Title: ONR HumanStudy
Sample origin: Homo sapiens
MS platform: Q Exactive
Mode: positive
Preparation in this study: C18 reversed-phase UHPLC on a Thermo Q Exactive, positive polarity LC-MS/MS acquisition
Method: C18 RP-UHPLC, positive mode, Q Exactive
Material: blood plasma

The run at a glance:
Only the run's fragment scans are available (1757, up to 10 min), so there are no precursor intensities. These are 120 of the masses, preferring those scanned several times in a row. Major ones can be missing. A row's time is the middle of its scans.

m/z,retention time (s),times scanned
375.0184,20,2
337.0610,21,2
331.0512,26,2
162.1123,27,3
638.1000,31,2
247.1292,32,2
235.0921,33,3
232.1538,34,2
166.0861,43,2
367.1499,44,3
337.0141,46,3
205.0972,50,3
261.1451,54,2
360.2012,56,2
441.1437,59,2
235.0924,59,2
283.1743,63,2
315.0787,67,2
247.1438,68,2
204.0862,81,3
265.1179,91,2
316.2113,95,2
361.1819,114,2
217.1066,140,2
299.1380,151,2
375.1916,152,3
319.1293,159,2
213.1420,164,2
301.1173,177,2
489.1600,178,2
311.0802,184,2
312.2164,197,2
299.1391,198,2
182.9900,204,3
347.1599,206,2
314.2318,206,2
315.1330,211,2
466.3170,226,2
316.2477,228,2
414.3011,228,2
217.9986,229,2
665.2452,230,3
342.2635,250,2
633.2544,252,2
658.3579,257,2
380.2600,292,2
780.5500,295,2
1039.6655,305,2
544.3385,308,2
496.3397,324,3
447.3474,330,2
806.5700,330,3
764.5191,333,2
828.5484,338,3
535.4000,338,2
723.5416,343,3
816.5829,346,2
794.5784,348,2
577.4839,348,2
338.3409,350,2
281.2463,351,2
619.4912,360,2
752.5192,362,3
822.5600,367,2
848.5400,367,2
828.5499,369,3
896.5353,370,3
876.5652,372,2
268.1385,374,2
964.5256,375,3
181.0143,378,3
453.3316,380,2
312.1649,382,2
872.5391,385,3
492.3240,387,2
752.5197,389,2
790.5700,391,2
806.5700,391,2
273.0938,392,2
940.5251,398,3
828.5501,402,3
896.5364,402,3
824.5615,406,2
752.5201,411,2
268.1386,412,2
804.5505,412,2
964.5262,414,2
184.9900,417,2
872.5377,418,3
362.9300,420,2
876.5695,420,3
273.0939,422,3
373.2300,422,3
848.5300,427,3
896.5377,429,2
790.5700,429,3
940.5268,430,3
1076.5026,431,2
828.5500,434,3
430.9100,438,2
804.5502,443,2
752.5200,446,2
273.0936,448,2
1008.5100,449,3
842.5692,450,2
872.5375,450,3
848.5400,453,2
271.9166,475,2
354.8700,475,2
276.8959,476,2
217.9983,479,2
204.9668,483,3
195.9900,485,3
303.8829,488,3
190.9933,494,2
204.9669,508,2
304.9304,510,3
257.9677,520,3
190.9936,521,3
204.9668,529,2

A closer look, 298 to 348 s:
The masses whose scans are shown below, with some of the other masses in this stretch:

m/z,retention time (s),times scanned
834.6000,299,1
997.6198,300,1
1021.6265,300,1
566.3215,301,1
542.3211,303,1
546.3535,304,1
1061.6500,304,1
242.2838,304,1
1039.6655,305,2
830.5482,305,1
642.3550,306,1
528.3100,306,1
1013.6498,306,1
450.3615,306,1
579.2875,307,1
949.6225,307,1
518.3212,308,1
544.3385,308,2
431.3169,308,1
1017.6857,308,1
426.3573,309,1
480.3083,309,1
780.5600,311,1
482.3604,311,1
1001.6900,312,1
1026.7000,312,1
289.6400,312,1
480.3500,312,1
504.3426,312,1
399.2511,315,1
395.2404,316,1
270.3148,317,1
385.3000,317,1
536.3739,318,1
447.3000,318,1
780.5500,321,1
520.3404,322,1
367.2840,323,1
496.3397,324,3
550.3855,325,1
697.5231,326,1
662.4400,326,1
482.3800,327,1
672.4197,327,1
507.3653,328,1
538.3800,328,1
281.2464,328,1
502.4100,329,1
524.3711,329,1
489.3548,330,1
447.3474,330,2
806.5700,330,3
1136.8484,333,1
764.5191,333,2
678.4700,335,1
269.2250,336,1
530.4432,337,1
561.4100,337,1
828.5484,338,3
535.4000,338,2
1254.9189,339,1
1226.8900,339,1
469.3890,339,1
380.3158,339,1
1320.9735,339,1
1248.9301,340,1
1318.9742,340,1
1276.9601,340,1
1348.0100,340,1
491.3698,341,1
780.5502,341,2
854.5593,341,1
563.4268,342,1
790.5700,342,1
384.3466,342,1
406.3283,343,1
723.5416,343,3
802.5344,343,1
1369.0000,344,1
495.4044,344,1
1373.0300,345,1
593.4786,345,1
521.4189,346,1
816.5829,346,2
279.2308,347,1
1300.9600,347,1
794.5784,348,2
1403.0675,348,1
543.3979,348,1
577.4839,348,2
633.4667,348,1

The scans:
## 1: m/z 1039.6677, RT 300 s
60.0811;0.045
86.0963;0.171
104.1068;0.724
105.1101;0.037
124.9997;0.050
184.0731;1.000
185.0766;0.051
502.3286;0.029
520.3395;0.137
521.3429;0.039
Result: Best ion formula, uncertain: C52H101N2O14P2+. Confidence 0.84. Likely class: Glycerophospholipids.
Peak assignments:
m/z 60.0811 C3H10N+
m/z 86.0963 C5H12N+
m/z 104.1068 C5H14NO+
m/z 124.9997 C2H6O4P+
m/z 184.0731 C5H15NO4P+

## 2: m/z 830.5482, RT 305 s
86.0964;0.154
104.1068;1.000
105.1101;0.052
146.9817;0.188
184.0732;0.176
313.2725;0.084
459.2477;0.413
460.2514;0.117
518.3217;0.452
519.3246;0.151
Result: [M+Na]+ of C42H82NO11P; a weak lead is CCCCCCCCCCCCCCCC(=O)OCC(COP(=O)([O-])OCC[N+](C)(C)C)OC(=O)CCCCCCCC1OOC(CCCCCCCC)O1 or something close to it. Confidence 0.51.
Peak assignments:
m/z 86.0964 C5H12N+
m/z 104.1068 C5H14NO+
m/z 146.9817 C2H5NaO4P+
m/z 313.2725 C19H37O3+
Chance of each structure for C42H82NO11P [M+Na]+:
0.38 CCCCCCCCCCCCCCCC(=O)OCC(COP(=O)([O-])OCC[N+](C)(C)C)OC(=O)CCCCCCCC1OOC(CCCCCCCC)O1
0.62 other

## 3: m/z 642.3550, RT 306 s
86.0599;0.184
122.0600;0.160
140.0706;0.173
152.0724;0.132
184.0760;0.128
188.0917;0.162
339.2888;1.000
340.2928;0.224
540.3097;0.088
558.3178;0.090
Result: Small ions: 86.0599 C4H8NO+.

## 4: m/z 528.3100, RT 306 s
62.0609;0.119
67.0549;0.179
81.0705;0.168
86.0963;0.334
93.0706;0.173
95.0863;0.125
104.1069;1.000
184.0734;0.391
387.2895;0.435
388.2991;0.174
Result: Best ion formula, uncertain: C27H47NO7P+. Confidence 0.65.
Peak assignments:
m/z 62.0609 C2H8NO+
m/z 67.0549 C5H7+
m/z 81.0705 C6H9+
m/z 86.0963 C5H12N+
m/z 93.0706 C7H9+
m/z 95.0863 C7H11+
m/z 104.1069 C5H14NO+
m/z 184.0734 C5H15NO4P+
m/z 387.2895 C25H39O3+ (loss of C2H8NO4P)
m/z 388.2991 C21H43NO3P+ (loss of C6H4O4)

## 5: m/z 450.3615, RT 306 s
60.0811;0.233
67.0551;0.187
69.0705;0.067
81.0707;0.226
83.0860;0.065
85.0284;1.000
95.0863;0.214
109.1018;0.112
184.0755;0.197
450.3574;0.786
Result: Ion C27H48NO4+, likely [M]+ of C27H48NO4; structure open. Confidence 0.76.
Peak assignments:
m/z 60.0811 C3H10N+
m/z 67.0551 C5H7+
m/z 69.0705 C5H9+
m/z 81.0707 C6H9+
m/z 83.0860 C6H11+
m/z 85.0284 C4H5O2+
m/z 95.0863 C7H11+
m/z 109.1018 C8H13+
m/z 184.0755 C12H10NO+
m/z 450.3574 precursor

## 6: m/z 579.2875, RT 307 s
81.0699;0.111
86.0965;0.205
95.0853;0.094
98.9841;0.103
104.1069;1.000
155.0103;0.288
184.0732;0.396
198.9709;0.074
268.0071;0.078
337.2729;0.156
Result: Small ions: 104.1069 C5H14NO+, 95.0853 C7H11+, 86.0965 C5H12N+, 81.0699 C6H9+.

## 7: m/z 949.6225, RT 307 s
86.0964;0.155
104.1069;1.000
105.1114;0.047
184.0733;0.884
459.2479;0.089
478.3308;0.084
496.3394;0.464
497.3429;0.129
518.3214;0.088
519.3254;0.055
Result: Small ions: 104.1069 C5H14NO+, 86.0964 C5H12N+.

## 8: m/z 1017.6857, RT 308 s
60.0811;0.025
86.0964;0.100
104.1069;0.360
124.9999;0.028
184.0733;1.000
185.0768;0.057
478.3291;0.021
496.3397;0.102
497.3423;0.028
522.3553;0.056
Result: Small ions: 104.1069 C5H14NO+, 86.0964 C5H12N+.

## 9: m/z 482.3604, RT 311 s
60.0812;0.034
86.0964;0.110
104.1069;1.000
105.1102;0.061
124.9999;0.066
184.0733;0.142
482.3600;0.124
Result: LPC O-16:0, C24H52NO6P, [M+H]+ (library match). The spectrum gives chain length, not branching or attachment site.
Peak assignments:
m/z 60.0812 C3H10N+
m/z 86.0964 C5H12N+
m/z 104.1069 C5H14NO+
m/z 124.9999 C2H6O4P+
m/z 184.0733 C5H15NO4P+
m/z 482.3600 precursor

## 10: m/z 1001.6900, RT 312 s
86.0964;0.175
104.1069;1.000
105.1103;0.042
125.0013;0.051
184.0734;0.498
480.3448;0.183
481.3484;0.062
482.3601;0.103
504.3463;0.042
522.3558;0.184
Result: Small ions: 104.1069 C5H14NO+, 86.0964 C5H12N+.

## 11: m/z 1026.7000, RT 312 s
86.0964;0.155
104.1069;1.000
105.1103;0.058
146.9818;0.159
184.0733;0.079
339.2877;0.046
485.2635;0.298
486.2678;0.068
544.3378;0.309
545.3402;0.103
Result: Small ions: 104.1069 C5H14NO+, 86.0964 C5H12N+.

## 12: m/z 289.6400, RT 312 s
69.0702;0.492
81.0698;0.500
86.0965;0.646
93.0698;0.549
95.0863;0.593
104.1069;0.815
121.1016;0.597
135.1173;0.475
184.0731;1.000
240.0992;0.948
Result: Small ions: 86.0965 C5H12N+, 81.0698 C6H9+, 69.0702 C5H9+.

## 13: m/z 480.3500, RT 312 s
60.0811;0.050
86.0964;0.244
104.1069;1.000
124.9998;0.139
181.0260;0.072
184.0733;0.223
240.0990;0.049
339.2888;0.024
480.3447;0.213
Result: Small ions: 104.1069 C5H14NO+, 86.0964 C5H12N+.

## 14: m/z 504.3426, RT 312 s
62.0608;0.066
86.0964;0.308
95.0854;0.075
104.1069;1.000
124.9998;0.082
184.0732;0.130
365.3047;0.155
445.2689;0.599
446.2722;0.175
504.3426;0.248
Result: Appears at about the same time as scan 9, and together they fit one molecule, C24H52NO6P, as [M+H]+ there and [M+Na]+ here. A weak lead: LPC O-16:0, C24H52NO6P, [M+Na]+. Confidence 0.61.
Peak assignments:
m/z 62.0608 C2H8NO+
m/z 86.0964 C5H12N+
m/z 95.0854 C7H11+
m/z 104.1069 C5H14NO+
m/z 445.2689 C21H43NaO6P+ (loss of C3H9N)
m/z 504.3426 precursor

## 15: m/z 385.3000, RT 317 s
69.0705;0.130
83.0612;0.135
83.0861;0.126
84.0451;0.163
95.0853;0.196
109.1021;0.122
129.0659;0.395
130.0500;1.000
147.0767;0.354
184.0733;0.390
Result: Small ions: 130.0500 C5H8NO3+, 109.1021 C8H13+, 95.0853 C7H11+, 84.0451 C4H6NO+, 83.0861 C6H11+, 83.0612 C4H7N2+, 69.0705 C5H9+.

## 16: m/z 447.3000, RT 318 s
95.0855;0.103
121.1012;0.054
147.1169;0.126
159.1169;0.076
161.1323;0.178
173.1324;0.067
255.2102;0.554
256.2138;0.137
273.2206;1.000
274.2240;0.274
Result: Small ions: 173.1324 C13H17+, 161.1323 C12H17+, 159.1169 C12H15+, 147.1169 C11H15+, 121.1012 C9H13+, 95.0855 C7H11+.

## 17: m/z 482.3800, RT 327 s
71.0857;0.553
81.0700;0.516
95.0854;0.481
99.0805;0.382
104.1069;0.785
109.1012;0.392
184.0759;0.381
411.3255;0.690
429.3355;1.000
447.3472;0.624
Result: Small ions: 109.1012 C8H13+, 104.1069 C5H14NO+, 95.0854 C7H11+, 81.0700 C6H9+, 71.0857 C5H11+.

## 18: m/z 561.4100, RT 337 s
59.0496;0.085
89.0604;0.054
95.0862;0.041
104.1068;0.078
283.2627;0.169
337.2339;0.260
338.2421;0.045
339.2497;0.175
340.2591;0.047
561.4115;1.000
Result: Best ion formula, uncertain: C32H58NaO6+. This scan alone may not settle the call. Confidence 0.67.
Peak assignments:
m/z 59.0496 C3H7O+
m/z 95.0862 C7H11+
m/z 283.2627 C18H35O2+
m/z 337.2339 C18H34NaO4+
m/z 339.2497 C18H36NaO4+
m/z 561.4115 precursor

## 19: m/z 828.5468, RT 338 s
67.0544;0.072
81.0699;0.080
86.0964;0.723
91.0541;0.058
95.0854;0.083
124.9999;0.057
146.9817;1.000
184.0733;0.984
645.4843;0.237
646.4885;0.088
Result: Best ion formula, uncertain: C46H80NNaO8P+. Confidence 0.85.
Peak assignments:
m/z 67.0544 C5H7+
m/z 81.0699 C6H9+
m/z 86.0964 C5H12N+
m/z 91.0541 C7H7+
m/z 95.0854 C7H11+
m/z 146.9817 C2H5NaO4P+

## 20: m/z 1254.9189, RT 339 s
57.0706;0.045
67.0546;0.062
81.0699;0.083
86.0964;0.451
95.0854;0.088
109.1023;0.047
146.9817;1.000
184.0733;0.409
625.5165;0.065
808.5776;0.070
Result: Small ions: 95.0854 C7H11+, 86.0964 C5H12N+, 81.0699 C6H9+, 67.0546 C5H7+.

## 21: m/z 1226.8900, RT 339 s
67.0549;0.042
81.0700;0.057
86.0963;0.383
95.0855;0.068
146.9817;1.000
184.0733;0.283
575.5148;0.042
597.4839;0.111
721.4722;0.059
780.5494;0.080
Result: Small ions: 95.0855 C7H11+, 86.0963 C5H12N+, 81.0700 C6H9+.

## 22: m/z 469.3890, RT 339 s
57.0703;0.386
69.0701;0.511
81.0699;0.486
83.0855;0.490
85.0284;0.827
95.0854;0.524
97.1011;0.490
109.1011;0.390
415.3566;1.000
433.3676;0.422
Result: Neutral losses: 2 H2O to 433.3676, 3 H2O to 415.3566. Ranked ion formulas (unconfirmed): C28H53O5+, score 0.64. The first would be C28H52O5 as [M+H]+. Assuming C28H53O5+: assigned ions: 433.3676 C28H49O3+, 415.3566 C28H47O2+, 109.1011 C8H13+, 97.1011 C7H13+, 95.0854 C7H11+, 85.0284 C4H5O2+, 83.0855 C6H11+, 81.0699 C6H9+, 69.0701 C5H9+, 57.0703 C4H9+.

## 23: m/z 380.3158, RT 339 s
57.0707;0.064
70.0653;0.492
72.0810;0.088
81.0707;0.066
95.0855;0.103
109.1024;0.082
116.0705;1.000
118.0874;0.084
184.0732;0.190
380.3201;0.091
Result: Best ion formula, uncertain: C23H42NO3+. Confidence 0.54.
Peak assignments:
m/z 57.0707 C4H9+
m/z 70.0653 C4H8N+
m/z 72.0810 C4H10N+
m/z 81.0707 C6H9+
m/z 95.0855 C7H11+
m/z 116.0705 C5H10NO2+
m/z 380.3201 precursor

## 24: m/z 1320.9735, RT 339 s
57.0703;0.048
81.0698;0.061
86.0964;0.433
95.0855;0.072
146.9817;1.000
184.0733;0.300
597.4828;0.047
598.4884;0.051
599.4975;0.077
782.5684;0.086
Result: Small ions: 95.0855 C7H11+, 86.0964 C5H12N+, 81.0698 C6H9+.

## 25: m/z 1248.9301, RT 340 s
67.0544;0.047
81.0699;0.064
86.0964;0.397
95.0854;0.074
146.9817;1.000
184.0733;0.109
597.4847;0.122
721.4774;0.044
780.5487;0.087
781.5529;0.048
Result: Small ions: 95.0854 C7H11+, 86.0964 C5H12N+, 81.0699 C6H9+.

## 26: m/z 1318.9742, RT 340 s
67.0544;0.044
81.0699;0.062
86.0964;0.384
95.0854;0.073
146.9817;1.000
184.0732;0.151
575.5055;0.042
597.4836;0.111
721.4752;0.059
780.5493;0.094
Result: Small ions: 95.0854 C7H11+, 86.0964 C5H12N+, 81.0699 C6H9+.

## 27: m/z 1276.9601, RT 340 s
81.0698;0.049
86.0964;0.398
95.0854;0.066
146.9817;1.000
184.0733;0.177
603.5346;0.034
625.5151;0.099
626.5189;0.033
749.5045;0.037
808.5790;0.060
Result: Small ions: 95.0854 C7H11+, 86.0964 C5H12N+.

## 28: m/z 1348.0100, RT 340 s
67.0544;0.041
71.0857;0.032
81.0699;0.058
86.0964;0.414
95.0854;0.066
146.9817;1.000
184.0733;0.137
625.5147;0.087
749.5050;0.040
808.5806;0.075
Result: Small ions: 95.0854 C7H11+, 86.0964 C5H12N+, 81.0699 C6H9+.

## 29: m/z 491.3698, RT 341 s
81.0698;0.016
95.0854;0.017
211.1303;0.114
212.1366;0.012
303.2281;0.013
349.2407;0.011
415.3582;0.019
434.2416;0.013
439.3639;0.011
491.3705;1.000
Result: Best ion formula, uncertain: C30H51O5+. This scan alone may not settle the call.

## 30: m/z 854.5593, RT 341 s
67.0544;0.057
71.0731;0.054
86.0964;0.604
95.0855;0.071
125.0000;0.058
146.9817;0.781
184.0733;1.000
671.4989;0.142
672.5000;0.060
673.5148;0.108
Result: Small ions: 95.0855 C7H11+, 86.0964 C5H12N+, 67.0544 C5H7+.

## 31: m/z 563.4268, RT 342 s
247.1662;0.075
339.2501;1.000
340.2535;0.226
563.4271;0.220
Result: Best ion formula, uncertain: C32H60NaO6+. Confidence 0.59.
Peak assignments:
m/z 247.1662 C14H24NaO2+
m/z 339.2501 C18H36NaO4+
m/z 563.4271 precursor

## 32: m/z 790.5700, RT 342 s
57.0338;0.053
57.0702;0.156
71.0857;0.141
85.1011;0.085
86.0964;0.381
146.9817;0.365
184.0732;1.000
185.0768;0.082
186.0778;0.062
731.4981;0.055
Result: Best ion formula, uncertain: C44H82NNaO7P+. Confidence 0.56. Likely class: Glycerophospholipids.
Peak assignments:
m/z 57.0338 C3H5O+
m/z 57.0702 C4H9+
m/z 71.0857 C5H11+
m/z 85.1011 C6H13+
m/z 86.0964 C5H12N+
m/z 146.9817 C2H5NaO4P+
m/z 731.4981 C41H73NaO7P+ (loss of C3H9N)

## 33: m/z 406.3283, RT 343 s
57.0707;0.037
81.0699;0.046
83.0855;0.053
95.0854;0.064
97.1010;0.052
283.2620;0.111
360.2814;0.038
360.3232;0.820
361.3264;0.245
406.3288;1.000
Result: Ion C23H45NNaO3+, likely [M+Na]+ of C23H45NO3; structure open. Another ion of the same compound would help confirm this. Confidence 0.88.
Peak assignments:
m/z 57.0707 C4H9+
m/z 81.0699 C6H9+
m/z 83.0855 C6H11+
m/z 95.0854 C7H11+
m/z 97.1010 C7H13+
m/z 283.2620 C18H35O2+ (loss of C5H10NNaO)
m/z 360.3232 C22H43NNaO+ (loss of CH2O2)
m/z 406.3288 precursor

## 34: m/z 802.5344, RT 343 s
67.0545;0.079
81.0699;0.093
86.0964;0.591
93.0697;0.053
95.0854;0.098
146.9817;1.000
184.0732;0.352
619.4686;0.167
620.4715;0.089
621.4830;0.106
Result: Probably PC 36:5, C44H78NO8P, as [M+Na]+. Confidence 0.89.
Peak assignments:
m/z 67.0545 C5H7+
m/z 81.0699 C6H9+
m/z 86.0964 C5H12N+
m/z 93.0697 C7H9+
m/z 95.0854 C7H11+
m/z 146.9817 C2H5NaO4P+

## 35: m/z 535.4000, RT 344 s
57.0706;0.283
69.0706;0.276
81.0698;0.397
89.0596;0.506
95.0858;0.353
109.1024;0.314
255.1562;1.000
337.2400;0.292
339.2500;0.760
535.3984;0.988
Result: Small ions: 95.0858 C7H11+, 89.0596 C4H9O2+, 81.0698 C6H9+, 69.0706 C5H9+, 57.0706 C4H9+.

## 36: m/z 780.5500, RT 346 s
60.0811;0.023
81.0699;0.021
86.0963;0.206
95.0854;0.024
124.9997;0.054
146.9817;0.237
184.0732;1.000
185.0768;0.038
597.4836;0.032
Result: Elutes with scan 34, and the two masses fit one molecule, C44H78NO8P, as [M+Na]+ there and [M+H]+ here. A weak lead: PC 36:5, C44H78NO8P, [M+H]+. Confidence 0.68.
Peak assignments:
m/z 86.0963 C5H12N+
m/z 124.9997 C2H6O4P+
m/z 184.0732 C5H15NO4P+

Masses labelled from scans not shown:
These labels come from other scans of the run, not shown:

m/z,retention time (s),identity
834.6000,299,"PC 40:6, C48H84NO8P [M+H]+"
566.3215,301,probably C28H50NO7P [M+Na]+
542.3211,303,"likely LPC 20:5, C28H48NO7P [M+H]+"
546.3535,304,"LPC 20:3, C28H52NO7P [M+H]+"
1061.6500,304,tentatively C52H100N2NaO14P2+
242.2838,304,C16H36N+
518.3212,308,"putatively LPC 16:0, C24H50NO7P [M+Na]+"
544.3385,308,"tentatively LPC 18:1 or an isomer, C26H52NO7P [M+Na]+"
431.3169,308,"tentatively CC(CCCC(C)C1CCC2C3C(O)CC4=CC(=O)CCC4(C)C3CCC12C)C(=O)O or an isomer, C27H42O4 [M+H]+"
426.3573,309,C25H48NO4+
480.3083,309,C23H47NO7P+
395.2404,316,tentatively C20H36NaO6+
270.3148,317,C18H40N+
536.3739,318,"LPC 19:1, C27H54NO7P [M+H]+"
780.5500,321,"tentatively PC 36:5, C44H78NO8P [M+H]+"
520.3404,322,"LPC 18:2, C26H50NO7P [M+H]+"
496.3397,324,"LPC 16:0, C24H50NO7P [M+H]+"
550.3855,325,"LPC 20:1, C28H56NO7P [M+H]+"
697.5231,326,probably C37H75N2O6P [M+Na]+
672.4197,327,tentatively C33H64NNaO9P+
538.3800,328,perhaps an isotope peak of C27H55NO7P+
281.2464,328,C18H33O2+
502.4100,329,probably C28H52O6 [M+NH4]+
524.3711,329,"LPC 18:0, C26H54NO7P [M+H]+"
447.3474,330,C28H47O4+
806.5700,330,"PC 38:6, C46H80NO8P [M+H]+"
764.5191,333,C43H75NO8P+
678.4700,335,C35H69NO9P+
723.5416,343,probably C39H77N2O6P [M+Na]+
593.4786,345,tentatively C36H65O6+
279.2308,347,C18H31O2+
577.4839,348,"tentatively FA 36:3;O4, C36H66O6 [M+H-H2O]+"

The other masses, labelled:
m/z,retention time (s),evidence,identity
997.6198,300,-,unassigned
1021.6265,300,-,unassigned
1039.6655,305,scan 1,tentatively C52H101N2O14P2+
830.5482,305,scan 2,"tentatively CCCCCCCCCCCCCCCC(=O)OCC(COP(=O)([O-])OCC[N+](C)(C)C)OC(=O)CCCCCCCC1OOC(CCCCCCCC)O1 or an isomer, C42H82NO11P [M+Na]+"
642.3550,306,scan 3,unassigned
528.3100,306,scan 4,tentatively C27H47NO7P+
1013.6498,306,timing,probably [2M+Na]+ of the molecule that gives 518.3212 (putatively LPC 16:0)
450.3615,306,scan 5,probably C27H48NO4 [M]+
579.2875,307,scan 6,unassigned
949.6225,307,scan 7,unassigned
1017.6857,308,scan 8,unassigned
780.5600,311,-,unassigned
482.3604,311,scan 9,"putatively LPC O-16:0, C24H52NO6P [M+H]+"
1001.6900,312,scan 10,unassigned
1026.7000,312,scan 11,unassigned
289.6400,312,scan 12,unassigned
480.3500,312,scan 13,unassigned
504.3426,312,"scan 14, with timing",probably [M+Na]+ of the molecule that gives 482.3604 (putatively LPC O-16:0)
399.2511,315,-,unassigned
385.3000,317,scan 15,unassigned
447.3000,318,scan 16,unassigned
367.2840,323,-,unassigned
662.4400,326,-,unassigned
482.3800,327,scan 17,unassigned
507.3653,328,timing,probably [M+Na]+ of the molecule that gives 502.4100 (C28H52O6)
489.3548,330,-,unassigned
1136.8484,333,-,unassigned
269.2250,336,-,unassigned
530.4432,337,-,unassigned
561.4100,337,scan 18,tentatively C32H58NaO6+
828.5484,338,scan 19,tentatively C46H80NNaO8P+
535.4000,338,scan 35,unassigned
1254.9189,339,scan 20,unassigned
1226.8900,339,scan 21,unassigned
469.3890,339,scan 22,unassigned
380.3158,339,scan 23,tentatively C23H42NO3+
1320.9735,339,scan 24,unassigned
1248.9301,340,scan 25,unassigned
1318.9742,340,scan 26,unassigned
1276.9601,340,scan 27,unassigned
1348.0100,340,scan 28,unassigned
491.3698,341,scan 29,tentatively C30H51O5+
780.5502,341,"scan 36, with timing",probably [M+H]+ of the molecule that gives 802.5344 (likely PC 36:5)
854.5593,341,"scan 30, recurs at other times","unassigned (perhaps background, or a peak's tail)"
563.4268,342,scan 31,tentatively C32H60NaO6+
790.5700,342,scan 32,tentatively C44H82NNaO7P+
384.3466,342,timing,probably [M+H]+ of the molecule that gives 406.3283 (C23H45NO3)
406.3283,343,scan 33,probably C23H45NO3 [M+Na]+
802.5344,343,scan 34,"likely PC 36:5, C44H78NO8P [M+Na]+"
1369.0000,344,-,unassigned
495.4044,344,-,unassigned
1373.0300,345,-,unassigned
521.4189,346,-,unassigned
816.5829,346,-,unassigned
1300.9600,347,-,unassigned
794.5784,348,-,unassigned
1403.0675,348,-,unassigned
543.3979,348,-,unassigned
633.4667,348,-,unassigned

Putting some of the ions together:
- At 308 s, 2 masses probably come from one molecule, putatively LPC 16:0 (C24H50NO7P): 518.3212 [M+Na]+ and 1013.6498 [2M+Na]+.
- At 311 s, 2 masses probably come from one molecule, putatively LPC O-16:0 (C24H52NO6P): 482.3604 [M+H]+ and 504.3426 [M+Na]+.
- At 329 s, 2 masses probably come from one molecule, C28H52O6: 502.4100 [M+NH4]+ and 507.3653 [M+Na]+.
- At 343 s, 2 masses probably come from one molecule, C23H45NO3: 406.3283 [M+Na]+ and 384.3466 [M+H]+.
- At 343 s, 2 masses probably come from one molecule, likely PC 36:5 (C44H78NO8P): 802.5344 [M+Na]+ and 780.5502 [M+H]+.